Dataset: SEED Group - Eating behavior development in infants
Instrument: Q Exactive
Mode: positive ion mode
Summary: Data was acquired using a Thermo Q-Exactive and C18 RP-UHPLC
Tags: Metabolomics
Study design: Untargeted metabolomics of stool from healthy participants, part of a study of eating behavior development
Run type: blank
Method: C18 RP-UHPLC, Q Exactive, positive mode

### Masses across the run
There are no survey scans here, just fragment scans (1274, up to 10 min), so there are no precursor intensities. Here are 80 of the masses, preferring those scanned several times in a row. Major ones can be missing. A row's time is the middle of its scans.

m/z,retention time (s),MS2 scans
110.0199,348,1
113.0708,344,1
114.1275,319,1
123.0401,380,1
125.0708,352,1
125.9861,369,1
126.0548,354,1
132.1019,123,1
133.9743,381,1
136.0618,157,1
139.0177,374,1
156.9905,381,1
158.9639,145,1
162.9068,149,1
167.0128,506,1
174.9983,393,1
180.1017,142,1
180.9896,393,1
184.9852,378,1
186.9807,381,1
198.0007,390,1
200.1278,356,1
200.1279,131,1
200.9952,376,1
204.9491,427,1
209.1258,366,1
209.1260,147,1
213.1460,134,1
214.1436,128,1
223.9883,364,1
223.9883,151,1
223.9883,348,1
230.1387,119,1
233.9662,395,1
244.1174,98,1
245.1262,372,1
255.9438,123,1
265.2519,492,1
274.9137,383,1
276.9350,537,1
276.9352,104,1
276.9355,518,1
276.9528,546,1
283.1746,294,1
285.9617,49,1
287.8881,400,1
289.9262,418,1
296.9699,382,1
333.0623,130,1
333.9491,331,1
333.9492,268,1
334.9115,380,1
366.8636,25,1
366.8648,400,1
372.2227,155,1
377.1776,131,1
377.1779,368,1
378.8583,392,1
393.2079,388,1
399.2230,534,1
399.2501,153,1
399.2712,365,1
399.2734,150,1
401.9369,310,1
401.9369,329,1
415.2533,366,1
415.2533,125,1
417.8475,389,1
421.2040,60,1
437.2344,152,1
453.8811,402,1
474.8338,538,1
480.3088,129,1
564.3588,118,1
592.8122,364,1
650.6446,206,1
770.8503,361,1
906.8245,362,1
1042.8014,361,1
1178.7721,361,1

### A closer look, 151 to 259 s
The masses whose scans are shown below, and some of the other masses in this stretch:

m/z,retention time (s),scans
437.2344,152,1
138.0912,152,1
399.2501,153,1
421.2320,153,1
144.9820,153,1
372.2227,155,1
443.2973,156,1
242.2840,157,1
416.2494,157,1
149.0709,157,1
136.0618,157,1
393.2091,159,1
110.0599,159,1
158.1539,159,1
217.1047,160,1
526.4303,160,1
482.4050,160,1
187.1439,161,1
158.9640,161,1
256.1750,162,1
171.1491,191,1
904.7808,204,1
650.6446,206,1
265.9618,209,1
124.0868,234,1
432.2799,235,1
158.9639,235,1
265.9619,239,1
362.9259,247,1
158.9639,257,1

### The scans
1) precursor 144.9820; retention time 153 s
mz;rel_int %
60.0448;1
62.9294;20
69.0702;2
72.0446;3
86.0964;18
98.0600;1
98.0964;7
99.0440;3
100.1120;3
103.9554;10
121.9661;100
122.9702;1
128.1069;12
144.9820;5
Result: Likely inorganic or metal-containing ion. A better scan would help confirm this. Estimated probability 0.78.

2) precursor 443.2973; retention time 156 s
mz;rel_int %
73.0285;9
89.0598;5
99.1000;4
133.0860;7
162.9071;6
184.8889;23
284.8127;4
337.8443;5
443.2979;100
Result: The ion is C22H44NaO7+. Another ion of the same compound would help confirm this.

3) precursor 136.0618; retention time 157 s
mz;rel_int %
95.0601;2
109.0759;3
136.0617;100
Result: Tentative composition C5H6N5+. A better scan would help confirm this.

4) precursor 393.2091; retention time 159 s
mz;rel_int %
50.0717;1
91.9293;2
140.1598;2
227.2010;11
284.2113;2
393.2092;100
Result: [M+Na]+ of C16H34O9, probably Octaethylene glycol, OCCOCCOCCOCCOCCOCCOCCOCCO. Estimated probability 0.86. Likely class: Organooxygen compounds. Another ion of the same compound would help confirm this.
Fragment ions: m/z 227.2010 C14H27O2+; m/z 393.2092 C16H34NaO9+ precursor

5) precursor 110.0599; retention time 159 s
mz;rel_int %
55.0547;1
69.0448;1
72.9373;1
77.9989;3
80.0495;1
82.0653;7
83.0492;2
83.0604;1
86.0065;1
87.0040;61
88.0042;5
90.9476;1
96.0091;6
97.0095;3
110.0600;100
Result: The ion is C6H8NO+. A better scan would help confirm this.

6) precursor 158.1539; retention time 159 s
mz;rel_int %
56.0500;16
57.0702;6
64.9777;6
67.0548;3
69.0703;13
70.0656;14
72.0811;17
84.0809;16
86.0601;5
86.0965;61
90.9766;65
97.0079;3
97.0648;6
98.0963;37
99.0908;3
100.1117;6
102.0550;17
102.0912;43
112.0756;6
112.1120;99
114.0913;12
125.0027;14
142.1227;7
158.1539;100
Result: Likely formula C9H19NO ([M+H]+, ion C9H20NO+). Estimated probability 0.83.
Fragment ions: m/z 56.0500 C3H6N+; m/z 57.0702 C4H9+; m/z 69.0703 C5H9+ (C4H11NO lost); m/z 70.0656 C4H8N+ (C5H12O lost); m/z 72.0811 C4H10N+ (C5H10O lost); m/z 84.0809 C5H10N+ (C4H10O lost); m/z 86.0601 C4H8NO+ (C5H12 lost); m/z 86.0965 C5H12N+ (C4H8O lost); m/z 98.0963 C6H12N+ (C3H8O lost); m/z 100.1117 C6H14N+ (C3H6O lost); m/z 102.0912 C5H12NO+ (C4H8 lost); m/z 112.1120 C7H14N+ (C2H6O lost); m/z 114.0913 C6H12NO+ (C3H8 lost); m/z 142.1227 C8H16NO+ (CH4 lost); m/z 158.1539 C9H20NO+ precursor

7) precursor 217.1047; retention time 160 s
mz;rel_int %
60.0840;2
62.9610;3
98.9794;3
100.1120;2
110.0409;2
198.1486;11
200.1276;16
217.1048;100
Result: Tentative composition C9H14N4NaO+. A better scan would help confirm this.

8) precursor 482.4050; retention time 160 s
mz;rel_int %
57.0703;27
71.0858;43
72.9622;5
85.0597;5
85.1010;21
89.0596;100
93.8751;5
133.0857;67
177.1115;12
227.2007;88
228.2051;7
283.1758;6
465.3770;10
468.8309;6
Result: [M+NH4]+ of C25H52O7; a weak lead is CCCCCCCCCCCCCOCCOCCOCCOCCOCCOCCO or something close to it. Estimated probability 0.51.
Fragment ions: m/z 57.0703 C4H9+; m/z 71.0858 C5H11+; m/z 85.1010 C6H13+; m/z 227.2007 C14H27O2+; m/z 283.1758 C12H27O7+; m/z 465.3770 C25H53O7+ (NH3 lost)
Chance of each structure for C25H52O7 [M+NH4]+: CCCCCCCCCCCCCOCCOCCOCCOCCOCCOCCO 0.28; CC(C)CCCCCCCCCCOCCOCCOCCOCCOCCOCCO 0.04; other 0.68

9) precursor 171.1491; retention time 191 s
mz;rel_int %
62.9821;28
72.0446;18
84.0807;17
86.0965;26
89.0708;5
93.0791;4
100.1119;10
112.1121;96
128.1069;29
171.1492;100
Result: Likely formula C9H18N2O ([M+H]+, ion C9H19N2O+). Estimated probability 0.85.
Fragment ions: m/z 72.0446 C3H6NO+ (C6H13N lost); m/z 84.0807 C5H10N+ (C4H9NO lost); m/z 86.0965 C5H12N+ (C4H7NO lost); m/z 89.0708 C3H9N2O+ (C6H10 lost); m/z 100.1119 C6H14N+ (C3H5NO lost); m/z 112.1121 C7H14N+ (C2H5NO lost); m/z 128.1069 C7H14NO+ (C2H5N lost); m/z 171.1492 C9H19N2O+ precursor

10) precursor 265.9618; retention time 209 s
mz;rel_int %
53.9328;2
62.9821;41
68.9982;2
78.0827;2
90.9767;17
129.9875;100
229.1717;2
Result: Likely inorganic or metal-containing ion. Estimated probability 0.80.

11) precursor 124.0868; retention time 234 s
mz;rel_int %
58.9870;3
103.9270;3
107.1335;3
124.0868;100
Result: Tentative composition C6H10N3+.

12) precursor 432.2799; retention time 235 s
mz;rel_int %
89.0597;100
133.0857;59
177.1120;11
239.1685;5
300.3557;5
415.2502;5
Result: [M+NH4]+ of C18H38O10, probably Nonaethylene glycol, OCCOCCOCCOCCOCCOCCOCCOCCOCCO. Estimated probability 0.87. Likely class: Organooxygen compounds.
Fragment ions: m/z 89.0597 C4H9O2+ (piece *CCOCCO); m/z 133.0857 C6H13O3+ (piece *CCOCCOCCO); m/z 177.1120 C8H17O4+ (piece *CCOCCOCCOCCO)
Chance of each structure for C18H38O10 [M+NH4]+: Nonaethylene glycol, OCCOCCOCCOCCOCCOCCOCCOCCOCCO 0.87; other 0.13

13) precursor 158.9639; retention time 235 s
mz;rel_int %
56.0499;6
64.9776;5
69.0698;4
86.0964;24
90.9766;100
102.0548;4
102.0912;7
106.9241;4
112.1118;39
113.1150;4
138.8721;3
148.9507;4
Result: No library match. Formula: undetermined.

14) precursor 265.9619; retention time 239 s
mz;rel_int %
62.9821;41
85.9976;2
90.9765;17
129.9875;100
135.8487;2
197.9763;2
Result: Likely inorganic or metal-containing ion. Estimated probability 0.80.

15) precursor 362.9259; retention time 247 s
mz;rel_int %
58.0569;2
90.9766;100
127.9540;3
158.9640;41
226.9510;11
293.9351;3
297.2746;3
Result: Likely salt cluster ion. Estimated probability 0.94.

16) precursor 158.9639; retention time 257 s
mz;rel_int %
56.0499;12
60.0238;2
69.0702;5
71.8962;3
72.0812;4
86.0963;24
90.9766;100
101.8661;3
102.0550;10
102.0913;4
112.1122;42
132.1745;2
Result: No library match. Formula: undetermined.

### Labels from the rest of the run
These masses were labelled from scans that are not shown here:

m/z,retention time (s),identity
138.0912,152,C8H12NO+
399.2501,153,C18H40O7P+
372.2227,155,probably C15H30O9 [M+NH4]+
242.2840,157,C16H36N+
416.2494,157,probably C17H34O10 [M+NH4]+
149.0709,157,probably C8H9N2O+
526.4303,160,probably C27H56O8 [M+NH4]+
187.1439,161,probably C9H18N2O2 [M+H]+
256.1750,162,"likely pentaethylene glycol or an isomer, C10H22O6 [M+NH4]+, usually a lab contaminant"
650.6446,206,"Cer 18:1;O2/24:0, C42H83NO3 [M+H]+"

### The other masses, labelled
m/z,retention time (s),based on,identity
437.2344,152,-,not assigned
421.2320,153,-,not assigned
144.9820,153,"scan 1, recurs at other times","probably an inorganic or metal-containing ion (perhaps background, or a peak's tail)"
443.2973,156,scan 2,probably C22H44NaO7+
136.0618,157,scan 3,tentatively C5H6N5+
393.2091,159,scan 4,"likely Octaethylene glycol, C16H34O9 [M+Na]+, usually a lab contaminant"
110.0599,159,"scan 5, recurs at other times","probably C6H8NO+ (perhaps background, or a peak's tail)"
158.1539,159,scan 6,probably C9H19NO [M+H]+
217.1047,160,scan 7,tentatively C9H14N4NaO+
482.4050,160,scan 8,"tentatively CCCCCCCCCCCCCOCCOCCOCCOCCOCCOCCO or an isomer, C25H52O7 [M+NH4]+, usually a lab contaminant"
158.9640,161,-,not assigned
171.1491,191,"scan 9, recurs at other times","probably C9H18N2O [M+H]+ (perhaps background, or a peak's tail)"
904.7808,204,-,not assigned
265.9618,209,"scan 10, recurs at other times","probably an inorganic or metal-containing ion (perhaps background, or a peak's tail)"
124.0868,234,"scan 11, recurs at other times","tentatively C6H10N3+ (perhaps background, or a peak's tail)"
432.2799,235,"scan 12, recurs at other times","likely Nonaethylene glycol, C18H38O10 [M+NH4]+, usually a lab contaminant (perhaps background, or a peak's tail)"
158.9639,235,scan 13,not assigned
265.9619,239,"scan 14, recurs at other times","probably an inorganic or metal-containing ion (perhaps background, or a peak's tail)"
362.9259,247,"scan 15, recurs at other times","probably a salt cluster ion (perhaps background, or a peak's tail)"
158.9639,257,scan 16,not assigned